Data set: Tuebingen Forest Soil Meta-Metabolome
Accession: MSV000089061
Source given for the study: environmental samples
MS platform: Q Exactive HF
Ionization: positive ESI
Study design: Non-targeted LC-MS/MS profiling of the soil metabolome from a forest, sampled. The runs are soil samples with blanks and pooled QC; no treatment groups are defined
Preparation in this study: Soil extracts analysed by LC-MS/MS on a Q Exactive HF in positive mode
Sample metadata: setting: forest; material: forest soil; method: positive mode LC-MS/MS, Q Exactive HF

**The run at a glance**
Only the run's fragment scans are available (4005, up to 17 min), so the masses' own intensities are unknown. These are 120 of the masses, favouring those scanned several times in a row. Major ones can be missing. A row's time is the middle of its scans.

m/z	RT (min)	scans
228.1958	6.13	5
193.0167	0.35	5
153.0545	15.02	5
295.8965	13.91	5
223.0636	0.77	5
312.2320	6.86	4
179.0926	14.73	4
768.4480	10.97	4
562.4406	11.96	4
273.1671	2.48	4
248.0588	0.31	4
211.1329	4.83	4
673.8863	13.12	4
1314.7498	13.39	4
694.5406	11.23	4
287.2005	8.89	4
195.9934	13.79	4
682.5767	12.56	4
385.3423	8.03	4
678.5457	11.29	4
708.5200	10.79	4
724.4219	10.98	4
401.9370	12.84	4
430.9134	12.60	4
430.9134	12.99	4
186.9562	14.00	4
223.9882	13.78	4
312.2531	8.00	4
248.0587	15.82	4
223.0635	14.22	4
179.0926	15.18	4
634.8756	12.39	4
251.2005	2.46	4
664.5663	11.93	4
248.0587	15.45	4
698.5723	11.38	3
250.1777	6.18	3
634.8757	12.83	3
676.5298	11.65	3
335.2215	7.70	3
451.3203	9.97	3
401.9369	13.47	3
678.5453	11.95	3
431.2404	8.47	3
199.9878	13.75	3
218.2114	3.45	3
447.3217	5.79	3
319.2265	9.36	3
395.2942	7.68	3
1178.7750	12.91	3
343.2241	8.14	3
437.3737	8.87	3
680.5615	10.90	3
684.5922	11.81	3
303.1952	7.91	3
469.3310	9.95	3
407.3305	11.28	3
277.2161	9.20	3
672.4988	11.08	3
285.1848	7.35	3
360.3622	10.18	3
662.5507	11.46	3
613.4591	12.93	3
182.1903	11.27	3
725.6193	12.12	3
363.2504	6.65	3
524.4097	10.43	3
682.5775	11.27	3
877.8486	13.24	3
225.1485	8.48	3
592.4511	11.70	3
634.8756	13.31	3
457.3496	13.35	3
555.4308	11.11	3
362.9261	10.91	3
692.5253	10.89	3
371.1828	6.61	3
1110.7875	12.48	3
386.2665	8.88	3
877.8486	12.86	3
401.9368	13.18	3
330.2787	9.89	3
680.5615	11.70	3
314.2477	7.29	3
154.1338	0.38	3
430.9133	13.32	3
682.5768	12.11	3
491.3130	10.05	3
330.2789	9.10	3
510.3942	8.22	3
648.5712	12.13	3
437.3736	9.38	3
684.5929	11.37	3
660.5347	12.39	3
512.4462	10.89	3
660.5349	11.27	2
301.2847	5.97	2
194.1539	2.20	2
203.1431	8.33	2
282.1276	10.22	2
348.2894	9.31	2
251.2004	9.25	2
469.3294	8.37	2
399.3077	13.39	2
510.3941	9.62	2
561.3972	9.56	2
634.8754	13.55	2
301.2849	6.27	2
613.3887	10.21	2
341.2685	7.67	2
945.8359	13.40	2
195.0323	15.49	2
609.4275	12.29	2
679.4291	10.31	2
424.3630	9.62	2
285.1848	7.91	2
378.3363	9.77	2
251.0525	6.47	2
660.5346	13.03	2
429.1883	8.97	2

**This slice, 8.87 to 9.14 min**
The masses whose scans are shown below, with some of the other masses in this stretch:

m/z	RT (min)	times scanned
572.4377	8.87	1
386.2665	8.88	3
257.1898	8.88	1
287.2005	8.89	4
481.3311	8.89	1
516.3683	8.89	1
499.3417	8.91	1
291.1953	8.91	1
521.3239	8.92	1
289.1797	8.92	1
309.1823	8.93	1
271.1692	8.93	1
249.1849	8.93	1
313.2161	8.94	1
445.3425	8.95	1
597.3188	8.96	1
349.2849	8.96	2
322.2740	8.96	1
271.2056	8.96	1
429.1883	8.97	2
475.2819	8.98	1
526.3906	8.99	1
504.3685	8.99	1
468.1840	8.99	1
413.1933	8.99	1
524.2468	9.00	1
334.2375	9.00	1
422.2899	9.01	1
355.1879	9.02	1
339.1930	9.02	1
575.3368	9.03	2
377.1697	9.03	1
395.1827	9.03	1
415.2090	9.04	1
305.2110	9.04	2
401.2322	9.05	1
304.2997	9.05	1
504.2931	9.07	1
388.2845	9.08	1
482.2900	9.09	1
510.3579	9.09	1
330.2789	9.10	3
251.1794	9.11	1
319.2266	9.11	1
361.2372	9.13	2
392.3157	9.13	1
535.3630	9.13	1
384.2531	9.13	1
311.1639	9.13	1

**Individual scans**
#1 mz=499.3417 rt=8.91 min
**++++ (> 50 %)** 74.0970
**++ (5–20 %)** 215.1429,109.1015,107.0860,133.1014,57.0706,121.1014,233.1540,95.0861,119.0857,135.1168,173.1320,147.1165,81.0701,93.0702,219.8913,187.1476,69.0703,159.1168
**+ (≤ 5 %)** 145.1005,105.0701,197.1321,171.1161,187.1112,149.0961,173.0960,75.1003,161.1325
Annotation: C31H47O5+; most likely C31H46O5 as [M+H]+. No structure assigned. Much of the strong signal is not assigned to this ion.

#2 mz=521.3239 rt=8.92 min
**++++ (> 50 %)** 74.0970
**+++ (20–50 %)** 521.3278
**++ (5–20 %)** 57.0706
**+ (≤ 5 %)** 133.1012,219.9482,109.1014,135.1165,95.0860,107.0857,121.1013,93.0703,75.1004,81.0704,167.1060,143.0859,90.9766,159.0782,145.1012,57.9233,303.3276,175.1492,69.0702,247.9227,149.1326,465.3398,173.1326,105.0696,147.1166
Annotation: Comes out with scan 1, and the two masses fit one molecule, C31H46O5, as [M+H]+ there and [M+Na]+ here. The ion is then C31H46NaO5+.

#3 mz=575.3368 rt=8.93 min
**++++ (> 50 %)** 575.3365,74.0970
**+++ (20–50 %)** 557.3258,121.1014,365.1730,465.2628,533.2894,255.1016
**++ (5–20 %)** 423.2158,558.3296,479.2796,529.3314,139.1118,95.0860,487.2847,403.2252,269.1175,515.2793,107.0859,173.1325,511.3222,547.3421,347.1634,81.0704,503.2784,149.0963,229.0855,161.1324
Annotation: Neutral losses: CO to 547.3421, CH2O2 to 529.3314, CH2O2 + H2O to 511.3222. Fragments with one fitting formula: 173.1325 C13H17+, 161.1324 C12H17+, 149.0963 C10H13O+, 139.1118 C9H15O+, 107.0859 C8H11+, 95.0860 C7H11+, 81.0704 C6H9+.

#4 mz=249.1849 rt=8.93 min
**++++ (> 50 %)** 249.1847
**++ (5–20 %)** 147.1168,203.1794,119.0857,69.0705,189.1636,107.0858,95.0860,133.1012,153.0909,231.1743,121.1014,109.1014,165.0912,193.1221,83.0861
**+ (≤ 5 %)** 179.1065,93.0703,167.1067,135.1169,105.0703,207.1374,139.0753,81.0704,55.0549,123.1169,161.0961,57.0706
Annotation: The ion is C16H25O2+.
Assigned peaks:
- 249.1847 = precursor
- 231.1743 = C16H23O+ (H2O lost)
- 207.1374 = C13H19O2+ (C3H6 lost)
- 203.1794 = C15H23+ (CH2O2 lost)
- 193.1221 = C12H17O2+ (C4H8 lost)
- 189.1636 = C14H21+ (C2H4O2 lost)
- 179.1065 = C11H15O2+ (C5H10 lost)
- 167.1067 = C10H15O2+ (C6H10 lost)
- 165.0912 = C10H13O2+ (C6H12 lost)
- 161.0961 = C11H13O+ (C5H12O lost)
- 153.0909 = C9H13O2+ (C7H12 lost)
- 147.1168 = C11H15+
- 139.0753 = C8H11O2+
- 123.1169 = C9H15+
- 119.0857 = C9H11+
- 109.1014 = C8H13+
- 107.0858 = C8H11+
- 105.0703 = C8H9+
- 95.0860 = C7H11+
- 93.0703 = C7H9+
- 83.0861 = C6H11+
- 81.0704 = C6H9+
- 69.0705 = C5H9+
- 57.0706 = C4H9+
- 55.0549 = C4H7+

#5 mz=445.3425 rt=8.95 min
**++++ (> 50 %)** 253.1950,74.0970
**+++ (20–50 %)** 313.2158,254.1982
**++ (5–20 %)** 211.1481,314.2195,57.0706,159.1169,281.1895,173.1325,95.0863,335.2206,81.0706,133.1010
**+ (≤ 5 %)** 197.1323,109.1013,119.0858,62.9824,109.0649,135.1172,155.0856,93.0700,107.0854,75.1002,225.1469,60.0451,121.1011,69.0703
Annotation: Fragments with one fitting formula: 173.1325 C13H17+, 159.1169 C12H15+.

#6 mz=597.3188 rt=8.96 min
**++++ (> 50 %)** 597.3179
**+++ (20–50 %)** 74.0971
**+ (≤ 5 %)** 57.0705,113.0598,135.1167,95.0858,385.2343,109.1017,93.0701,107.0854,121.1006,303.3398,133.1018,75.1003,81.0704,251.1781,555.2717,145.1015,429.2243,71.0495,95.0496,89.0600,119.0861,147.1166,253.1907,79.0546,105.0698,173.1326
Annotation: Fragments with one fitting formula: 113.0598 C6H9O2+, 109.1017 C8H13+, 107.0854 C8H11+, 95.0858 C7H11+, 93.0701 C7H9+.

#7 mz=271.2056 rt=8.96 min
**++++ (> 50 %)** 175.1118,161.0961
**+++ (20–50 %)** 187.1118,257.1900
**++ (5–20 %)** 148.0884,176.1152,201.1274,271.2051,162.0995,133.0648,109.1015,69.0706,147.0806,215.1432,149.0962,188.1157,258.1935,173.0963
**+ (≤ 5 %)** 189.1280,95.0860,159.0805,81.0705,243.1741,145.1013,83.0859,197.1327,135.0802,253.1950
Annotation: The ion is C19H27O+.
Assigned peaks:
- 271.2051 = precursor
- 257.1900 = C18H25O+ (CH2 lost)
- 215.1432 = C15H19O+ (C4H8 lost)
- 201.1274 = C14H17O+ (C5H10 lost)
- 189.1280 = C13H17O+ (C6H10 lost)
- 187.1118 = C13H15O+ (C6H12 lost)
- 175.1118 = C12H15O+ (C7H12 lost)
- 173.0963 = C12H13O+ (C7H14 lost)
- 161.0961 = C11H13O+
- 159.0805 = C11H11O+
- 149.0962 = C10H13O+
- 148.0884 = C10H12O+•
- 147.0806 = C10H11O+
- 133.0648 = C9H9O+
- 109.1015 = C8H13+
- 95.0860 = C7H11+
- 69.0706 = C5H9+

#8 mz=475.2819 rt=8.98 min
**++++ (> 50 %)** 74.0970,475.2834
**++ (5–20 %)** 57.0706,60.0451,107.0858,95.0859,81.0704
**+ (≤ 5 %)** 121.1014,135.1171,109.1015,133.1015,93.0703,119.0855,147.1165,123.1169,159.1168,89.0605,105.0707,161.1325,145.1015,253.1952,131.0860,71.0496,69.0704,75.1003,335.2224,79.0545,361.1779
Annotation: Fragments with one fitting formula: 107.0858 C8H11+, 95.0859 C7H11+, 81.0704 C6H9+.

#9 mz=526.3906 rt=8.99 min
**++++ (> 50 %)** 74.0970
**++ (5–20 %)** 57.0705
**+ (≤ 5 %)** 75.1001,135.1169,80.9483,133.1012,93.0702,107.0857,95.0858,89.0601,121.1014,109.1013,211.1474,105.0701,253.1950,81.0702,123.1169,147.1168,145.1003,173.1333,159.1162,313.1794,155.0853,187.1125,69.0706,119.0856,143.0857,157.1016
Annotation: Tentative composition C33H52NO4+.
Assigned peaks:
- 57.0705 = C4H9+

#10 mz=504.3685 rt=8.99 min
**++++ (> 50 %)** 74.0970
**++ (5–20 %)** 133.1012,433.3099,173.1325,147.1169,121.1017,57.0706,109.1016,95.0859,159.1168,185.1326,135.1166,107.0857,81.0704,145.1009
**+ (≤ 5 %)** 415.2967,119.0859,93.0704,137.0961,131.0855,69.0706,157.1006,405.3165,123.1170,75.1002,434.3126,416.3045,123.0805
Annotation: Tentative composition C30H50NO5+.
Assigned peaks:
- 433.3099 = C30H41O2+
- 185.1326 = C14H17+
- 173.1325 = C13H17+
- 159.1168 = C12H15+
- 157.1006 = C12H13+
- 147.1169 = C11H15+
- 145.1009 = C11H13+
- 137.0961 = C9H13O+
- 131.0855 = C10H11+
- 119.0859 = C9H11+
- 109.1016 = C8H13+
- 107.0857 = C8H11+
- 95.0859 = C7H11+
- 93.0704 = C7H9+
- 81.0704 = C6H9+
- 69.0706 = C5H9+
- 57.0706 = C4H9+

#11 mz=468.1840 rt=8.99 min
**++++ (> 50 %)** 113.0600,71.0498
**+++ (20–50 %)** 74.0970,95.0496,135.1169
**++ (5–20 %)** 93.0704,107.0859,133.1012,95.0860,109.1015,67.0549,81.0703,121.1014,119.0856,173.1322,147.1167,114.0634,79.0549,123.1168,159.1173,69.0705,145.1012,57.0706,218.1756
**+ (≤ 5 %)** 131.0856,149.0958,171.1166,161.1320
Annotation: Fragments with one fitting formula: 173.1322 C13H17+, 159.1173 C12H15+, 147.1167 C11H15+, 145.1012 C11H13+, 123.1168 C9H15+, 119.0856 C9H11+, 113.0600 C6H9O2+, 109.1015 C8H13+, 107.0859 C8H11+, 95.0860 C7H11+, 95.0496 C6H7O+, 93.0704 C7H9+, 81.0703 C6H9+.

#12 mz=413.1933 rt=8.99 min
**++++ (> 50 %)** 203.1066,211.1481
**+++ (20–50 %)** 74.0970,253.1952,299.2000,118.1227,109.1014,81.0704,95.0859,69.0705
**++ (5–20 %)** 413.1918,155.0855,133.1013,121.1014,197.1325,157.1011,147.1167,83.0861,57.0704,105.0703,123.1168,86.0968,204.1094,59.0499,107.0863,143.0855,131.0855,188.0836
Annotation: Fragments with one fitting formula: 157.1011 C12H13+, 155.0855 C12H11+, 147.1167 C11H15+, 143.0855 C11H11+, 131.0855 C10H11+, 123.1168 C9H15+, 118.1227 C6H16NO+, 109.1014 C8H13+, 105.0703 C8H9+, 95.0859 C7H11+, 86.0968 C5H12N+.

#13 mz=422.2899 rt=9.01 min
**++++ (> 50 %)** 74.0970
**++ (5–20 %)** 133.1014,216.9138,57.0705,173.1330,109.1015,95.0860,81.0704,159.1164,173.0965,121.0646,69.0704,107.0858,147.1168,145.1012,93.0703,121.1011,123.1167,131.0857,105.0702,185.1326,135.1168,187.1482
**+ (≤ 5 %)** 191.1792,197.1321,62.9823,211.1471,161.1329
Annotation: Tentative composition C24H40NO5+.
Assigned peaks:
- 197.1321 = C15H17+
- 191.1792 = C14H23+
- 187.1482 = C14H19+
- 185.1326 = C14H17+
- 173.1330 = C13H17+
- 173.0965 = C12H13O+
- 159.1164 = C12H15+
- 147.1168 = C11H15+
- 145.1012 = C11H13+
- 131.0857 = C10H11+
- 123.1167 = C9H15+
- 121.0646 = C8H9O+
- 109.1015 = C8H13+
- 107.0858 = C8H11+
- 105.0702 = C8H9+
- 95.0860 = C7H11+
- 93.0703 = C7H9+
- 81.0704 = C6H9+
- 69.0704 = C5H9+
- 57.0705 = C4H9+

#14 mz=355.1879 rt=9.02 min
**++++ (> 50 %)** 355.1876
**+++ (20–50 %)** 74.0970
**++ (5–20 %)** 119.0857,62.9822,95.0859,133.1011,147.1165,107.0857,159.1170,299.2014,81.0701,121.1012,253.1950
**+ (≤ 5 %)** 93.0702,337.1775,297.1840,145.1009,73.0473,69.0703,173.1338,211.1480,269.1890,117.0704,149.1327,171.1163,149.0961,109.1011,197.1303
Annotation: Tentative composition C20H28NaO4+.
Assigned peaks:
- 355.1876 = precursor
- 337.1775 = C20H26NaO3+ (H2O lost)
- 253.1950 = C19H25+
- 211.1480 = C16H19+
- 171.1163 = C13H15+
- 159.1170 = C12H15+
- 149.1327 = C11H17+
- 149.0961 = C10H13O+
- 147.1165 = C11H15+
- 145.1009 = C11H13+
- 119.0857 = C9H11+
- 117.0704 = C9H9+
- 109.1011 = C8H13+
- 107.0857 = C8H11+
- 95.0859 = C7H11+
- 93.0702 = C7H9+
- 81.0701 = C6H9+
- 69.0703 = C5H9+

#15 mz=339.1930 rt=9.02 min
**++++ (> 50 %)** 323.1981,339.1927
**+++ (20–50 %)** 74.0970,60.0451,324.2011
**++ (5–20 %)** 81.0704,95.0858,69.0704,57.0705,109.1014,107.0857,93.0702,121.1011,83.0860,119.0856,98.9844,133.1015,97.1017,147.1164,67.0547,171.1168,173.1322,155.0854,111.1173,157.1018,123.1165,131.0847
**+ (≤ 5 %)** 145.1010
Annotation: C20H28NaO3+; most likely C20H28O3 as [M+Na]+. No structure assigned.

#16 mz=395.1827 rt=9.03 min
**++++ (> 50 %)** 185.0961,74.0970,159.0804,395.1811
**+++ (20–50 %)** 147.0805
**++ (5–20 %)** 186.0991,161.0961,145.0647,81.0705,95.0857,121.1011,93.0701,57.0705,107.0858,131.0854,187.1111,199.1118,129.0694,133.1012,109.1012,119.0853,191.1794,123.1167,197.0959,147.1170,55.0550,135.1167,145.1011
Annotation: C22H28NaO5+; most likely C22H28O5 as [M+Na]+. No structure assigned.
Assigned peaks:
- 395.1811 = precursor
- 199.1118 = C14H15O+
- 197.0959 = C14H13O+
- 191.1794 = C14H23+
- 187.1111 = C13H15O+
- 185.0961 = C13H13O+
- 161.0961 = C11H13O+
- 159.0804 = C11H11O+
- 147.1170 = C11H15+
- 147.0805 = C10H11O+
- 145.1011 = C11H13+
- 145.0647 = C10H9O+
- 131.0854 = C10H11+
- 129.0694 = C10H9+
- 123.1167 = C9H15+
- 119.0853 = C9H11+
- 109.1012 = C8H13+
- 107.0858 = C8H11+
- 95.0857 = C7H11+
- 93.0701 = C7H9+
- 81.0705 = C6H9+
- 57.0705 = C4H9+
- 55.0550 = C4H7+

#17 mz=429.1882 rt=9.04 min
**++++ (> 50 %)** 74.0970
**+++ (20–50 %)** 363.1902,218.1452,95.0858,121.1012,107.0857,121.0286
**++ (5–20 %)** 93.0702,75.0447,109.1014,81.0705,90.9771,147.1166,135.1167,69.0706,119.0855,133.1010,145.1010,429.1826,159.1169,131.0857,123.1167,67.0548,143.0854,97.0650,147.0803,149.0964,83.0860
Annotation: C22H30NaO7+; most likely C22H30O7 as [M+Na]+. No structure assigned. This scan alone may not settle the call.
Assigned peaks:
- 159.1169 = C12H15+
- 149.0964 = C10H13O+
- 147.1166 = C11H15+
- 147.0803 = C10H11O+
- 145.1010 = C11H13+
- 143.0854 = C11H11+
- 131.0857 = C10H11+
- 123.1167 = C9H15+
- 121.0286 = C7H5O2+
- 119.0855 = C9H11+
- 109.1014 = C8H13+
- 107.0857 = C8H11+
- 97.0650 = C6H9O+
- 95.0858 = C7H11+
- 93.0702 = C7H9+
- 83.0860 = C6H11+
- 81.0705 = C6H9+
- 75.0447 = C3H7O2+
- 69.0706 = C5H9+
- 67.0548 = C5H7+

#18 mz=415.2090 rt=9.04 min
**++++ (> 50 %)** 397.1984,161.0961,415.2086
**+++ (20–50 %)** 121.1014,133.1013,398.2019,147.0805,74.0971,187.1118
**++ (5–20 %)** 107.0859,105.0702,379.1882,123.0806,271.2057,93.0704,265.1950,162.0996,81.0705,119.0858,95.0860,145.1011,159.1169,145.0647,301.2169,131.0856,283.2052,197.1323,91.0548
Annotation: C22H32NaO6+; most likely C22H32O6 as [M+Na]+. No structure assigned.
Assigned peaks:
- 415.2086 = precursor
- 397.1984 = C22H30NaO5+ (H2O lost)
- 301.2169 = C20H29O2+
- 283.2052 = C20H27O+
- 271.2057 = C19H27O+
- 265.1950 = C20H25+
- 197.1323 = C15H17+
- 187.1118 = C13H15O+
- 161.0961 = C11H13O+
- 159.1169 = C12H15+
- 147.0805 = C10H11O+
- 145.1011 = C11H13+
- 145.0647 = C10H9O+
- 131.0856 = C10H11+
- 123.0806 = C8H11O+
- 119.0858 = C9H11+
- 107.0859 = C8H11+
- 105.0702 = C8H9+
- 95.0860 = C7H11+
- 93.0704 = C7H9+
- 91.0548 = C7H7+
- 81.0705 = C6H9+

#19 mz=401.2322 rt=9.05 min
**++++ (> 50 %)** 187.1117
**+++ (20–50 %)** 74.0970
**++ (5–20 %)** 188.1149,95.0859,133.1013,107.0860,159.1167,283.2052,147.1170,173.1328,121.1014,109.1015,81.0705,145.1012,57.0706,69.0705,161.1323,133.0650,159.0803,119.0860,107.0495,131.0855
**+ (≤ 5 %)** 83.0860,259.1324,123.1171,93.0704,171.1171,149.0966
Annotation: The ion is C24H33O5+. This scan alone may not settle the call.
Assigned peaks:
- 283.2052 = C20H27O+
- 259.1324 = C16H19O3+
- 187.1117 = C13H15O+
- 173.1328 = C13H17+
- 171.1171 = C13H15+
- 161.1323 = C12H17+
- 159.1167 = C12H15+
- 159.0803 = C11H11O+
- 149.0966 = C10H13O+
- 147.1170 = C11H15+
- 145.1012 = C11H13+
- 133.0650 = C9H9O+
- 131.0855 = C10H11+
- 123.1171 = C9H15+
- 119.0860 = C9H11+
- 109.1015 = C8H13+
- 107.0860 = C8H11+
- 107.0495 = C7H7O+
- 95.0859 = C7H11+
- 93.0704 = C7H9+
- 83.0860 = C6H11+
- 81.0705 = C6H9+
- 69.0705 = C5H9+
- 57.0706 = C4H9+

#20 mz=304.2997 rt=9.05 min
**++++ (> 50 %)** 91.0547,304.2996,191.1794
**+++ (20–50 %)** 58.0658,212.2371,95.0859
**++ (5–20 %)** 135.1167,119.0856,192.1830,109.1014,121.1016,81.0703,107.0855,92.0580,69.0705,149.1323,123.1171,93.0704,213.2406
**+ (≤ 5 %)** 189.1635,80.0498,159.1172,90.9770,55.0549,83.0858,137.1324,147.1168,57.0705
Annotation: Likely Benzododecinium, CCCCCCCCCCCC[N+](C)(C)Cc1ccccc1 or a close isomer (C21H38N, [M]+). This scan alone may not settle the call.
Assigned peaks:
- 304.2996 = precursor
- 212.2371 = C14H30N+ (C7H8 lost)
- 191.1794 = C14H23+
- 189.1635 = C14H21+
- 149.1323 = C11H17+
- 123.1171 = C9H15+
- 119.0856 = C9H11+
- 109.1014 = C8H13+
- 107.0855 = C8H11+
- 95.0859 = C7H11+
- 93.0704 = C7H9+
- 91.0547 = C7H7+
- 81.0703 = C6H9+
- 80.0498 = C5H6N+
- 69.0705 = C5H9+
- 58.0658 = C3H8N+

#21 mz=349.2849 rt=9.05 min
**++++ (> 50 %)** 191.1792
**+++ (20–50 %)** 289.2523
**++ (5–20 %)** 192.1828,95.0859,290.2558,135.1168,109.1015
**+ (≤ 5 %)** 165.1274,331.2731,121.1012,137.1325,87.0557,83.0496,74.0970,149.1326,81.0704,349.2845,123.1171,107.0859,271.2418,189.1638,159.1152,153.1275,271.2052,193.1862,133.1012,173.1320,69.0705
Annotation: Tentative composition C21H37N2O2+.
Assigned peaks:
- 349.2845 = precursor
- 289.2523 = C20H33O+ (CH4N2O lost)
- 191.1792 = C14H23+
- 165.1274 = C11H17O+
- 109.1015 = C8H13+
- 95.0859 = C7H11+

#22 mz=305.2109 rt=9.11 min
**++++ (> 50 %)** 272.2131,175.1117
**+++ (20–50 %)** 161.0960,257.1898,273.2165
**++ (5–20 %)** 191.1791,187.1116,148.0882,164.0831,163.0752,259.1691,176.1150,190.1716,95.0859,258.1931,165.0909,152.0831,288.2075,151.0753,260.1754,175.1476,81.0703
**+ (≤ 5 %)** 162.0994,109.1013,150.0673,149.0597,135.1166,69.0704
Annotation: C19H29O3+; most likely C19H28O3 as [M+H]+. No structure assigned.
Assigned peaks:
- 259.1691 = C17H23O2+ (C2H6O lost)
- 257.1898 = C18H25O+ (CH4O2 lost)
- 191.1791 = C14H23+
- 187.1116 = C13H15O+
- 175.1476 = C13H19+
- 175.1117 = C12H15O+
- 165.0909 = C10H13O2+
- 164.0831 = C10H12O2+•
- 163.0752 = C10H11O2+
- 161.0960 = C11H13O+
- 151.0753 = C9H11O2+
- 148.0882 = C10H12O+•
- 109.1013 = C8H13+
- 95.0859 = C7H11+
- 81.0703 = C6H9+

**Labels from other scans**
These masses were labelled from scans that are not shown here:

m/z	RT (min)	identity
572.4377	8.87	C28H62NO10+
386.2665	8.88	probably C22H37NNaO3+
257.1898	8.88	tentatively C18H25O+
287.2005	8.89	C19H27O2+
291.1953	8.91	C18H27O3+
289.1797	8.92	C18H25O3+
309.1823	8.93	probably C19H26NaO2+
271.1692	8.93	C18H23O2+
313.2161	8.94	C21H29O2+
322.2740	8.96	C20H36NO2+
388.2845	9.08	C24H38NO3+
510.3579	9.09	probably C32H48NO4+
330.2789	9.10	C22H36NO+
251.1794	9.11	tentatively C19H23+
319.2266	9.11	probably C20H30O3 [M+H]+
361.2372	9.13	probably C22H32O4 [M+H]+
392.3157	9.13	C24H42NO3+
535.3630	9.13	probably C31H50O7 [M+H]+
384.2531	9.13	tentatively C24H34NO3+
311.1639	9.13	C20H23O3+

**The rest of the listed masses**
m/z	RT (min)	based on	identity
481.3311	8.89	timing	probably [M+H-H2O]+ of the molecule that gives 499.3417 (C31H46O5)
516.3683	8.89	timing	probably [M+NH4]+ of the molecule that gives 499.3417 (C31H46O5)
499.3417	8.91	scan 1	probably C31H46O5 [M+H]+ (the spectrum may be mixed)
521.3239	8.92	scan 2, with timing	probably [M+Na]+ of the molecule that gives 499.3417 (C31H46O5)
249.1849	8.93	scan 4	C16H25O2+
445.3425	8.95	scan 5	unknown
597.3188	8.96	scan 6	unknown
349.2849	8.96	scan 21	tentatively C21H37N2O2+
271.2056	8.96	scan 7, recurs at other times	C19H27O+ (perhaps background, or a peak's tail)
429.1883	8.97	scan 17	probably C22H30O7 [M+Na]+
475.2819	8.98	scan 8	unknown
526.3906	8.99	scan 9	tentatively C33H52NO4+
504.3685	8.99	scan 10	tentatively C30H50NO5+
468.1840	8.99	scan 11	unknown
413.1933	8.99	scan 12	unknown
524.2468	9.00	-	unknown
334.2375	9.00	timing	probably [M+NH4]+ of the molecule that gives 339.1930 (C20H28O3)
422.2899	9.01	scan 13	tentatively C24H40NO5+
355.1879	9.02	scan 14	tentatively C20H28NaO4+
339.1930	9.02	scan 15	probably C20H28O3 [M+Na]+
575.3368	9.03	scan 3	unknown
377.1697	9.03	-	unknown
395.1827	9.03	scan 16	probably C22H28O5 [M+Na]+
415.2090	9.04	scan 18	probably C22H32O6 [M+Na]+
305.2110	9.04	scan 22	probably C19H28O3 [M+H]+
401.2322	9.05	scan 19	probably C24H33O5+
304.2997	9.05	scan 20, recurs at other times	likely Benzododecinium or an isomer, C21H38N [M]+, usually a lab contaminant (perhaps background, or a peak's tail)
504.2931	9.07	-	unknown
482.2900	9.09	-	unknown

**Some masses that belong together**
- At 8.91 min, 4 masses probably come from one molecule, C31H46O5: 499.3417 [M+H]+, 521.3239 [M+Na]+, 516.3683 [M+NH4]+ and 481.3311 [M+H-H2O]+.
- At 9.02 min, 2 masses probably come from one molecule, C20H28O3: 339.1930 [M+Na]+ and 334.2375 [M+NH4]+.